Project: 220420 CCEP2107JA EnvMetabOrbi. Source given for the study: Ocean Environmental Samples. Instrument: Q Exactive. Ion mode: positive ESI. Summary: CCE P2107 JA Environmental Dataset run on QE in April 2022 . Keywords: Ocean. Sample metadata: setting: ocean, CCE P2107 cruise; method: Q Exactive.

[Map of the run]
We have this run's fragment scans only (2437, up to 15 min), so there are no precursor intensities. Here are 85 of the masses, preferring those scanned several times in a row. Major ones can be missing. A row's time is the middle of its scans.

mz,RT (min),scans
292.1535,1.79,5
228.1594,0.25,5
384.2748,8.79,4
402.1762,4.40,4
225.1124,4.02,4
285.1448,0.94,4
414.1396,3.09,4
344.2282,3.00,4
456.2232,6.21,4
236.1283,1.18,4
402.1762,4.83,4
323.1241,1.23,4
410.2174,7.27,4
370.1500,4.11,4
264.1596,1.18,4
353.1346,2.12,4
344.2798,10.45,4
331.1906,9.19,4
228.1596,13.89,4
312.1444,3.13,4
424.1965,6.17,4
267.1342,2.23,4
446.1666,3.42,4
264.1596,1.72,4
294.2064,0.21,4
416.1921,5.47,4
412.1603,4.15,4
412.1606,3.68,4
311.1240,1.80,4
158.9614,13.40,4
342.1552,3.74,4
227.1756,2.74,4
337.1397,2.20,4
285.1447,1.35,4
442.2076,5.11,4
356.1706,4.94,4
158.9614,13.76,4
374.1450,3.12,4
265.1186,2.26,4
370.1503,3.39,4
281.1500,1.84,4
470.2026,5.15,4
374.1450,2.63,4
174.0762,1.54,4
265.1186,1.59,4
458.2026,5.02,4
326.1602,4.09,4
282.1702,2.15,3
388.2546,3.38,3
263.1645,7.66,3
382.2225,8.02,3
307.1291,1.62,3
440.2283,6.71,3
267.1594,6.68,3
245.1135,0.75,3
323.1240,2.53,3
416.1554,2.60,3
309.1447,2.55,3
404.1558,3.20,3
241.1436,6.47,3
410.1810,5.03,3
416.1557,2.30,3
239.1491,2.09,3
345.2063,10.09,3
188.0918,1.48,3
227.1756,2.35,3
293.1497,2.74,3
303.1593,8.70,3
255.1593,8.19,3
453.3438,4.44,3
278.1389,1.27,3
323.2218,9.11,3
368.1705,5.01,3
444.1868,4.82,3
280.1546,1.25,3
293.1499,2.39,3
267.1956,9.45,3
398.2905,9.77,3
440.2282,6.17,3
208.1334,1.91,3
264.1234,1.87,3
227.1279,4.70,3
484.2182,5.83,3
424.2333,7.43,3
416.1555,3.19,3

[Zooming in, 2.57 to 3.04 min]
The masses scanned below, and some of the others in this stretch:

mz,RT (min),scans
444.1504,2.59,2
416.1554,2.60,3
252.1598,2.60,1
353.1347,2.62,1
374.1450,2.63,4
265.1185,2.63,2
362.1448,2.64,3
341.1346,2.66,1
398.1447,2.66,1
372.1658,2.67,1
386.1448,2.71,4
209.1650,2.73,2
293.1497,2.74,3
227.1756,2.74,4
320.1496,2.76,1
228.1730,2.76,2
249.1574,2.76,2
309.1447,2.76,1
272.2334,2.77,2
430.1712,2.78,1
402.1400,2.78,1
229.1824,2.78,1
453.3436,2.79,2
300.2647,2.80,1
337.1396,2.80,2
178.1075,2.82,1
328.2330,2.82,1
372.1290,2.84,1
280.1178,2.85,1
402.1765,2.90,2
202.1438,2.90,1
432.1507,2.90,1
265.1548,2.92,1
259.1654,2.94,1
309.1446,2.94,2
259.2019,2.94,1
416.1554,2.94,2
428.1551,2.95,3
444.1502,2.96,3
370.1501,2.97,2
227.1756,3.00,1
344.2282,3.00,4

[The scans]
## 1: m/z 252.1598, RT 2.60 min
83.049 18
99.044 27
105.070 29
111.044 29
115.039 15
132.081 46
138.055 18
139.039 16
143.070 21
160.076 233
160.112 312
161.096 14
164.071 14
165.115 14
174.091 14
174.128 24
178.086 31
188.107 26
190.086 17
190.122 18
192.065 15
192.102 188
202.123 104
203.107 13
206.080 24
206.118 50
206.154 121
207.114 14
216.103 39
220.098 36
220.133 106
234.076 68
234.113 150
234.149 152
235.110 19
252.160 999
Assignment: Ion C14H22NO3+, likely [M+H]+ of C14H21NO3; structure open. (p = 0.90).
Peaks: 83.049 C5H7O+; 99.044 C5H7O2+; 105.070 C8H9+; 111.044 C6H7O2+; 115.039 C5H7O3+; 132.081 C9H10N+; 138.055 C7H8NO2+; 139.039 C7H7O3+; 143.070 C7H11O3+; 160.112 C11H14N+ (loss of C3H8O3); 161.096 C11H13O+ (loss of C3H9NO2); 164.071 C9H10NO2+ (loss of C5H12O); 174.091 C11H12NO+; 174.128 C12H16N+ (loss of C2H6O3); 178.086 C10H12NO2+ (loss of C4H10O); 188.107 C12H14NO+; 190.086 C11H12NO2+; 190.122 C12H16NO+ (loss of C2H6O2); 192.102 C11H14NO2+ (loss of C3H8O); 202.123 C13H16NO+; 203.107 C13H15O2+; 206.118 C12H16NO2+ (loss of C2H6O); 206.154 C13H20NO+ (loss of CH2O2); 220.133 C13H18NO2+ (loss of CH4O); 234.149 C14H20NO2+ (loss of H2O); 252.160 C14H22NO3+ (precursor)

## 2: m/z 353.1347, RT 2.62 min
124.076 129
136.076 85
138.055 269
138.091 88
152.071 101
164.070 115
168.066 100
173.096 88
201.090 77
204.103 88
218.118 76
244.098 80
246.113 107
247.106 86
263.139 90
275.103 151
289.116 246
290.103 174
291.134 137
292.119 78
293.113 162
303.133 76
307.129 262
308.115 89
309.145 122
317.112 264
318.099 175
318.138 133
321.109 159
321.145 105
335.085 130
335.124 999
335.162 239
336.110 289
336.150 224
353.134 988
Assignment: The ion is C16H21N2O7+. (p = 0.99).
Peaks: 124.076 C7H10NO+; 136.076 C8H10NO+; 138.055 C7H8NO2+; 138.091 C8H12NO+; 152.071 C8H10NO2+; 164.070 C9H10NO2+; 168.066 C8H10NO3+; 173.096 C12H13O+; 204.103 C12H14NO2+; 218.118 C13H16NO2+; 244.098 C14H14NO3+; 246.113 C14H16NO3+; 263.139 C14H19N2O3+ (loss of C2H2O4); 275.103 C14H15N2O4+ (loss of C2H6O3); 289.116 C12H19NO7+•; 290.103 C15H16NO5+ (loss of CH5NO2); 291.134 C15H19N2O4+ (loss of CH2O3); 292.119 C15H18NO5+ (loss of CH3NO2); 293.113 C14H17N2O5+ (loss of C2H4O2); 307.129 C15H19N2O5+ (loss of CH2O2); 309.145 C15H21N2O5+ (loss of CO2); 321.109 C15H17N2O6+ (loss of CH4O); 335.124 C16H19N2O6+ (loss of H2O); 353.134 C16H21N2O7+ (precursor)

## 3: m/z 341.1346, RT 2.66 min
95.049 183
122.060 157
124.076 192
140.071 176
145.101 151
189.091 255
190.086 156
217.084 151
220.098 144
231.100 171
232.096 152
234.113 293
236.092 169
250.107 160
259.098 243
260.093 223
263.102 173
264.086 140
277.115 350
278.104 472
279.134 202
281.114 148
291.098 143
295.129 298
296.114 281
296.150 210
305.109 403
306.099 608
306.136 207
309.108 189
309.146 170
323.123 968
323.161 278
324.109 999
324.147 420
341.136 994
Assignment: The ion is C15H21N2O7+. (p = 0.99).
Peaks: 95.049 C6H7O+; 122.060 C7H8NO+; 124.076 C7H10NO+; 140.071 C7H10NO2+; 189.091 C12H13O2+; 190.086 C11H12NO2+; 232.096 C13H14NO3+; 234.113 C13H16NO3+; 236.092 C12H14NO4+; 250.107 C13H16NO4+ (loss of C2H5NO3); 260.093 C14H14NO4+; 264.086 C13H14NO5+ (loss of C2H7NO2); 278.104 C14H16NO5+ (loss of CH5NO2); 279.134 C14H19N2O4+ (loss of CH2O3); 281.114 C13H17N2O5+ (loss of C2H4O2); 291.098 C14H15N2O5+; 295.129 C14H19N2O5+ (loss of CH2O2); 296.114 C14H18NO6+ (loss of CH3NO); 309.108 C14H17N2O6+ (loss of CH4O); 341.136 C15H21N2O7+ (precursor)

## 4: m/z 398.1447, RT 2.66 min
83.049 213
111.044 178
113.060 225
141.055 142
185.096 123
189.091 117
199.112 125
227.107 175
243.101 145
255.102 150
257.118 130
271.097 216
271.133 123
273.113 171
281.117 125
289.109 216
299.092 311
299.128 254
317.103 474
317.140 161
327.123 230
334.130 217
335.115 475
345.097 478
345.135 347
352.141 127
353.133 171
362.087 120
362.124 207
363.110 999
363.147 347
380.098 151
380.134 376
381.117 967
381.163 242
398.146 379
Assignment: The ion is C18H24NO9+.

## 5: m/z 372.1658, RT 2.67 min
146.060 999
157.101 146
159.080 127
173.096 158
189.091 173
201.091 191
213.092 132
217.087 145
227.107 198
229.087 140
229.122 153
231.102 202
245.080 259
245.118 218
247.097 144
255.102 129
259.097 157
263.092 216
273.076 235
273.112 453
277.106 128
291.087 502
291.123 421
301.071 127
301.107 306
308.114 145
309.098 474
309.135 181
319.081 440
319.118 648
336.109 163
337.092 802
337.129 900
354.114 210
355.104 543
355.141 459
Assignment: The ion is C17H26NO8+. (p = 0.99).
Peaks: 157.101 C12H13+; 159.080 C11H11O+; 173.096 C12H13O+; 189.091 C12H13O2+; 201.091 C13H13O2+; 213.092 C14H13O2+; 227.107 C15H15O2+; 229.087 C14H13O3+; 229.122 C15H17O2+; 231.102 C14H15O3+; 245.080 C14H13O4+; 245.118 C15H17O3+; 247.097 C14H15O4+; 255.102 C16H15O3+; 259.097 C15H15O4+; 263.092 C14H15O5+; 273.076 C15H13O5+; 273.112 C16H17O4+; 291.087 C15H15O6+; 291.123 C16H19O5+; 301.107 C17H17O5+; 308.114 C15H18NO6+; 309.098 C15H17O7+; 319.118 C17H19O6+ (loss of 2 H2O + NH3); 337.129 C17H21O7+ (loss of H2O + NH3)

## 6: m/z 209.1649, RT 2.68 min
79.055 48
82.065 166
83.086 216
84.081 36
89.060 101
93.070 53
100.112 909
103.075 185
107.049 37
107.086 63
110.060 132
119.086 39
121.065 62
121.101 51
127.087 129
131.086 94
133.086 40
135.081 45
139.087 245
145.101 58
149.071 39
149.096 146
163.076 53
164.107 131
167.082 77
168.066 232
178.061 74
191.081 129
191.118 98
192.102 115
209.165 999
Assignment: The ion is C12H21N2O+. (p = 0.91).
Peaks: 79.055 C6H7+; 82.065 C5H8N+; 83.086 C6H11+; 84.081 C5H10N+; 93.070 C7H9+; 100.112 C6H14N+; 107.049 C7H7O+; 107.086 C8H11+; 110.060 C6H8NO+ (loss of C6H13N); 119.086 C9H11+ (loss of C3H10N2O); 121.065 C8H9O+ (loss of C4H12N2); 127.087 C6H11N2O+ (loss of C6H10); 131.086 C10H11+; 135.081 C9H11O+ (loss of C3H10N2); 139.087 C7H11N2O+ (loss of C5H10); 149.096 C10H13O+ (loss of C2H8N2); 164.107 C10H14NO+ (loss of C2H7N); 209.165 C12H21N2O+ (precursor)

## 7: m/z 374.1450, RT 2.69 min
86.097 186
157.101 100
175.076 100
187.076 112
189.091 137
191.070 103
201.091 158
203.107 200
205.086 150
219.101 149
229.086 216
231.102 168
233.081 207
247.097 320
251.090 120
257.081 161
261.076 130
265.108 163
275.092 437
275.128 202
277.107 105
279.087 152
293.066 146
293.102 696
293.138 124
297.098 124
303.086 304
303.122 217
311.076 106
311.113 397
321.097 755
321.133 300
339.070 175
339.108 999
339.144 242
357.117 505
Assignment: Ion C16H24NO9+, likely [M+NH4]+ of C16H20O9; structure open. (p = 0.99).
Peaks: 157.101 C12H13+; 175.076 C11H11O2+; 187.076 C12H11O2+; 189.091 C12H13O2+; 191.070 C11H11O3+; 201.091 C13H13O2+; 203.107 C13H15O2+; 205.086 C12H13O3+; 219.101 C13H15O3+; 229.086 C14H13O3+; 231.102 C14H15O3+; 233.081 C13H13O4+; 247.097 C14H15O4+; 257.081 C15H13O4+; 261.076 C14H13O5+; 265.108 C14H17O5+; 275.092 C15H15O5+; 277.107 C15H17O5+; 279.087 C14H15O6+; 293.066 C14H13O7+; 293.102 C15H17O6+; 297.098 C14H17O7+ (loss of C2H7NO2); 303.086 C16H15O6+; 311.076 C14H15O8+; 311.113 C15H19O7+ (loss of CH5NO2); 321.097 C16H17O7+ (loss of 2 H2O + NH3); 339.108 C16H19O8+ (loss of H2O + NH3)

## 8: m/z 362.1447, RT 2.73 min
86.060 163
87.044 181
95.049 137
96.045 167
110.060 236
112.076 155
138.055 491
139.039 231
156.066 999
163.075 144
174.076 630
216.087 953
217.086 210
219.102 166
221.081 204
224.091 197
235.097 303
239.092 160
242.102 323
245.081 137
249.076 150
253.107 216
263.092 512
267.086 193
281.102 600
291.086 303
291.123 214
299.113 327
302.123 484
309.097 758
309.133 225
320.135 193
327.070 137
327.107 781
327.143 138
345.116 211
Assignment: The ion is C15H24NO9+. (p = 0.97).
Peaks: 86.060 C4H8NO+; 87.044 C4H7O2+; 95.049 C6H7O+; 96.045 C5H6NO+; 110.060 C6H8NO+; 112.076 C6H10NO+; 138.055 C7H8NO2+; 139.039 C7H7O3+; 156.066 C7H10NO3+; 163.075 C10H11O2+; 174.076 C7H12NO4+; 216.087 C9H14NO5+; 217.086 C13H13O3+; 219.102 C13H15O3+; 221.081 C12H13O4+; 224.091 C11H14NO4+; 235.097 C13H15O4+; 239.092 C12H15O5+; 242.102 C11H16NO5+; 245.081 C14H13O4+; 249.076 C13H13O5+; 253.107 C13H17O5+; 263.092 C14H15O5+; 267.086 C13H15O6+; 281.102 C14H17O6+; 291.086 C15H15O6+; 299.113 C14H19O7+ (loss of CH5NO2); 302.123 C13H20NO7+ (loss of C2H4O2); 309.097 C15H17O7+ (loss of 2 H2O + NH3); 320.135 C13H22NO8+ (loss of C2H2O); 327.107 C15H19O8+ (loss of H2O + NH3)

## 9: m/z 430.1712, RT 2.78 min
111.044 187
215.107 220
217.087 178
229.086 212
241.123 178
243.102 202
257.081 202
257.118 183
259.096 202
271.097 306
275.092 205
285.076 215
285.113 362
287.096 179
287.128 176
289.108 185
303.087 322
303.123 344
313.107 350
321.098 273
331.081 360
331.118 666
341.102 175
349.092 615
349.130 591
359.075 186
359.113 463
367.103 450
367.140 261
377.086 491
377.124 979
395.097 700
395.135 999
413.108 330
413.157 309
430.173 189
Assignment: Ion C19H28NO10+, likely [M+NH4]+ of C19H24O10; structure open. (p = 0.98).
Peaks: 111.044 C6H7O2+; 215.107 C14H15O2+; 217.087 C13H13O3+; 229.086 C14H13O3+; 241.123 C16H17O2+; 257.118 C16H17O3+; 271.097 C16H15O4+; 285.076 C16H13O5+; 285.113 C17H17O4+; 287.128 C17H19O4+; 289.108 C16H17O5+; 303.087 C16H15O6+; 303.123 C17H19O5+; 313.107 C18H17O5+; 321.098 C16H17O7+; 331.081 C17H15O7+; 331.118 C18H19O6+; 341.102 C19H17O6+; 349.092 C17H17O8+; 359.113 C19H19O7+; 367.103 C17H19O9+; 377.124 C19H21O8+ (loss of 2 H2O + NH3); 395.135 C19H23O9+ (loss of H2O + NH3); 430.173 C19H28NO10+ (precursor)

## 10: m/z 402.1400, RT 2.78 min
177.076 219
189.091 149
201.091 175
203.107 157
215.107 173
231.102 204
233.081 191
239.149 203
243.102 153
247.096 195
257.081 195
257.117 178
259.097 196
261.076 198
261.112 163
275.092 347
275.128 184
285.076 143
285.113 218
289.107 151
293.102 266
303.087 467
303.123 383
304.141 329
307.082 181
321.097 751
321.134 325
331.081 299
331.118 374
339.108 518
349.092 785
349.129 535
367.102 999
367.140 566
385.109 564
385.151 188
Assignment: Ion C17H24NO10+, likely [M+NH4]+ of C17H20O10; structure open. (p = 0.97).
Peaks: 177.076 C7H13O5+; 189.091 C12H13O2+; 201.091 C13H13O2+; 203.107 C13H15O2+; 215.107 C14H15O2+; 231.102 C14H15O3+; 233.081 C13H13O4+; 243.102 C15H15O3+; 247.096 C14H15O4+; 257.081 C15H13O4+; 257.117 C16H17O3+; 259.097 C15H15O4+; 261.076 C14H13O5+; 261.112 C15H17O4+; 275.092 C15H15O5+; 275.128 C16H19O4+; 285.076 C16H13O5+; 289.107 C16H17O5+; 293.102 C15H17O6+; 303.087 C16H15O6+; 307.082 C15H15O7+; 321.097 C16H17O7+; 331.081 C17H15O7+; 339.108 C16H19O8+ (loss of CH5NO2); 349.092 C17H17O8+ (loss of 2 H2O + NH3); 367.102 C17H19O9+ (loss of H2O + NH3)

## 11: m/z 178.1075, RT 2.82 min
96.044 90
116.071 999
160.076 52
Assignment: The ion is C7H16NO4+. (p = 1.00).
Peaks: 96.044 C5H6NO+; 116.071 C5H10NO2+ (loss of C2H6O2)

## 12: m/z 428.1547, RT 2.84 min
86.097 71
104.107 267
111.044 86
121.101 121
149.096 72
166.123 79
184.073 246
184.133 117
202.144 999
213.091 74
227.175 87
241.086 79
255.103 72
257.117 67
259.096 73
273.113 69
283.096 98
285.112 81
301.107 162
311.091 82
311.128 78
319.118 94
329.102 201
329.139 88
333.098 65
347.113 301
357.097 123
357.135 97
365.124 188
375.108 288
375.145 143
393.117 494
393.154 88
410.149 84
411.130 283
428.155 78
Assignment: The ion is C19H26NO10+. (p = 0.97).
Peaks: 111.044 C6H7O2+; 149.096 C10H13O+; 166.123 C10H16NO+; 184.133 C10H18NO2+; 202.144 C10H20NO3+; 213.091 C14H13O2+; 255.103 C16H15O3+; 257.117 C16H17O3+; 259.096 C15H15O4+; 273.113 C16H17O4+; 283.096 C17H15O4+; 285.112 C17H17O4+; 301.107 C17H17O5+; 311.091 C18H15O5+; 319.118 C17H19O6+; 329.102 C18H17O6+; 333.098 C17H17O7+; 347.113 C18H19O7+; 357.097 C19H17O7+; 365.124 C18H21O8+ (loss of CH5NO2); 375.108 C19H19O8+ (loss of 2 H2O + NH3); 428.155 C19H26NO10+ (precursor)

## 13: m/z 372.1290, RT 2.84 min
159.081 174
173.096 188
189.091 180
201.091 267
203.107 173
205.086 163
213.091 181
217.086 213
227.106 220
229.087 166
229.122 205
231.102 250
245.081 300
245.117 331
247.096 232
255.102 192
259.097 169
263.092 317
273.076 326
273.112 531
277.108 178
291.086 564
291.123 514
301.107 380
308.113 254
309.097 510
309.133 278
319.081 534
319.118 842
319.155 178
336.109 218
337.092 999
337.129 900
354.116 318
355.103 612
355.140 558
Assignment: The ion is C16H22NO9+. (p = 1.00).
Peaks: 159.081 C11H11O+; 173.096 C12H13O+; 189.091 C12H13O2+; 201.091 C13H13O2+; 203.107 C13H15O2+; 205.086 C12H13O3+; 213.091 C14H13O2+; 217.086 C13H13O3+; 227.106 C15H15O2+; 229.087 C14H13O3+; 229.122 C15H17O2+; 231.102 C14H15O3+; 245.081 C14H13O4+; 245.117 C15H17O3+; 247.096 C14H15O4+; 259.097 C15H15O4+; 263.092 C14H15O5+; 273.076 C15H13O5+; 277.108 C15H17O5+ (loss of CH5NO4); 291.086 C15H15O6+; 308.113 C15H18NO6+ (loss of CH2O2 + H2O); 309.097 C15H17O7+ (loss of CH5NO2); 319.081 C16H15O7+ (loss of 2 H2O + NH3); 336.109 C16H18NO7+ (loss of 2 H2O); 337.092 C16H17O8+ (loss of H2O + NH3); 355.103 C16H19O9+ (loss of NH3)

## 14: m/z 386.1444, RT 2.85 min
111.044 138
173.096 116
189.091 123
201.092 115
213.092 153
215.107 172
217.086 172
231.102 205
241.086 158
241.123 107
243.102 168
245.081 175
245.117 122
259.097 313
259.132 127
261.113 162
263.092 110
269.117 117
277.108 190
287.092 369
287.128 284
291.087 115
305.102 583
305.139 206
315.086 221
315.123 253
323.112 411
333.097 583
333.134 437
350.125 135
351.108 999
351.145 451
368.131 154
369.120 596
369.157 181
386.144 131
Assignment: Ion C17H24NO9+, likely [M+NH4]+ of C17H20O9; structure open. (p = 0.95).
Peaks: 111.044 C6H7O2+; 173.096 C12H13O+; 189.091 C12H13O2+; 201.092 C13H13O2+; 213.092 C14H13O2+; 215.107 C14H15O2+; 217.086 C13H13O3+; 231.102 C14H15O3+; 241.086 C15H13O3+; 241.123 C16H17O2+; 243.102 C15H15O3+; 245.081 C14H13O4+; 245.117 C15H17O3+; 259.097 C15H15O4+; 259.132 C16H19O3+; 261.113 C15H17O4+; 263.092 C14H15O5+; 277.108 C15H17O5+; 287.092 C16H15O5+; 291.087 C15H15O6+; 305.102 C16H17O6+; 315.086 C17H15O6+; 323.112 C16H19O7+ (loss of CH5NO2); 333.097 C17H17O7+ (loss of 2 H2O + NH3); 351.108 C17H19O8+ (loss of H2O + NH3); 386.144 C17H24NO9+ (precursor)

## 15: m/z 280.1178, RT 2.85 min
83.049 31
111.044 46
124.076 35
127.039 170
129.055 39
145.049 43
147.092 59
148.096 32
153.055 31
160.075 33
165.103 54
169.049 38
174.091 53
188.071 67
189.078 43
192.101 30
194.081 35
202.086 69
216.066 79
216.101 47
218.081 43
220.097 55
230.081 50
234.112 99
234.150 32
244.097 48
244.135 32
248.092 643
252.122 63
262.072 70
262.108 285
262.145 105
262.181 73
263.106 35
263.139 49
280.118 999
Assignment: The ion is C14H18NO5+. (p = 1.00).
Peaks: 83.049 C5H7O+; 111.044 C6H7O2+; 124.076 C7H10NO+; 127.039 C6H7O3+; 129.055 C6H9O3+; 145.049 C6H9O4+; 153.055 C8H9O3+; 169.049 C8H9O4+; 174.091 C11H12NO+; 188.071 C11H10NO2+ (loss of C3H8O3); 192.101 C11H14NO2+ (loss of C3H4O3); 194.081 C10H12NO3+ (loss of C4H6O2); 202.086 C12H12NO2+ (loss of C2H6O3); 216.066 C12H10NO3+; 218.081 C12H12NO3+ (loss of C2H6O2); 220.097 C12H14NO3+ (loss of C2H4O2); 230.081 C13H12NO3+; 244.097 C14H14NO3+ (loss of 2 H2O); 248.092 C13H14NO4+ (loss of CH4O); 262.108 C14H16NO4+ (loss of H2O); 280.118 C14H18NO5+ (precursor)

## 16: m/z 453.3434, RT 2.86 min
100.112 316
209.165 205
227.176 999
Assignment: The ion is C24H45N4O4+. (p = 0.91).
Peaks: 100.112 C6H14N+; 209.165 C12H21N2O+; 227.176 C12H23N2O2+

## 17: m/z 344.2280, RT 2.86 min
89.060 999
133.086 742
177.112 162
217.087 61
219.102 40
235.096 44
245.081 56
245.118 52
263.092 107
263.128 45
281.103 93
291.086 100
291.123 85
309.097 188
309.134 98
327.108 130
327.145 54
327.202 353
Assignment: [M+NH4]+ of C14H30O8: heptaethylene glycol, OCCOCCOCCOCCOCCOCCOCCO, or an isomer much like it. (p = 0.90).
Ranked candidates for C14H30O8 [M+NH4]+: heptaethylene glycol, OCCOCCOCCOCCOCCOCCOCCO 15%; not listed 85%
Peaks: 89.060 C4H9O2+; 177.112 C8H17O4+; 327.202 C14H31O8+ (loss of NH3)

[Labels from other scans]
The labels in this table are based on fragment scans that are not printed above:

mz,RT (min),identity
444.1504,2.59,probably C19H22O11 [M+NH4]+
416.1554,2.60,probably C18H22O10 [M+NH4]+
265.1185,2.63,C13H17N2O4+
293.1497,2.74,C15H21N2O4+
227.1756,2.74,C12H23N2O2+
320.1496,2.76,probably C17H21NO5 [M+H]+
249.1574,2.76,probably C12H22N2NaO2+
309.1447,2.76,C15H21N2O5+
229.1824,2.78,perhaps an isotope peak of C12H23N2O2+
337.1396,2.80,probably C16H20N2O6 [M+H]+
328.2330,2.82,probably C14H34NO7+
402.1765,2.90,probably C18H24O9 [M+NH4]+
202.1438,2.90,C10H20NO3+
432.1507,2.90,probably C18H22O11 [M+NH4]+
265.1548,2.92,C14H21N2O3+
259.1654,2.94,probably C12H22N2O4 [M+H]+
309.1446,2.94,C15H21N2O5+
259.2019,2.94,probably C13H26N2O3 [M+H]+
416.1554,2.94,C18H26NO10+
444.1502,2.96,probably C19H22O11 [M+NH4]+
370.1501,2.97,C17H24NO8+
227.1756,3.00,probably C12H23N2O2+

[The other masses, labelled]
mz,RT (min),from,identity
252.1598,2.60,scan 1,probably C14H21NO3 [M+H]+
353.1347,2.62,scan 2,C16H21N2O7+
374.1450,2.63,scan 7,probably C16H20O9 [M+NH4]+
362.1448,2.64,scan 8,C15H24NO9+
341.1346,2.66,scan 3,C15H21N2O7+
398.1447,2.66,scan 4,probably C18H24NO9+
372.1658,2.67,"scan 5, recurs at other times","C17H26NO8+ (perhaps background, or a peak's tail)"
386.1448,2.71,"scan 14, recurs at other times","probably C17H20O9 [M+NH4]+ (perhaps background, or a peak's tail)"
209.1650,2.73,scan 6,C12H21N2O+
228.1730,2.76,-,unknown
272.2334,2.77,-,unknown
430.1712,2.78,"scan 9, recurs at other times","probably C19H24O10 [M+NH4]+ (perhaps background, or a peak's tail)"
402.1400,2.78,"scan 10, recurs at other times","probably C17H20O10 [M+NH4]+ (perhaps background, or a peak's tail)"
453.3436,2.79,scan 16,C24H45N4O4+
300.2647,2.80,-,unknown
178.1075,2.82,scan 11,C7H16NO4+
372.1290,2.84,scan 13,C16H22NO9+
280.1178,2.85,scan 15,C14H18NO5+
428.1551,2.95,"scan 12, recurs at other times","C19H26NO10+ (perhaps background, or a peak's tail)"
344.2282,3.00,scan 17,"heptaethylene glycol or an isomer, C14H30O8 [M+NH4]+, usually a lab contaminant"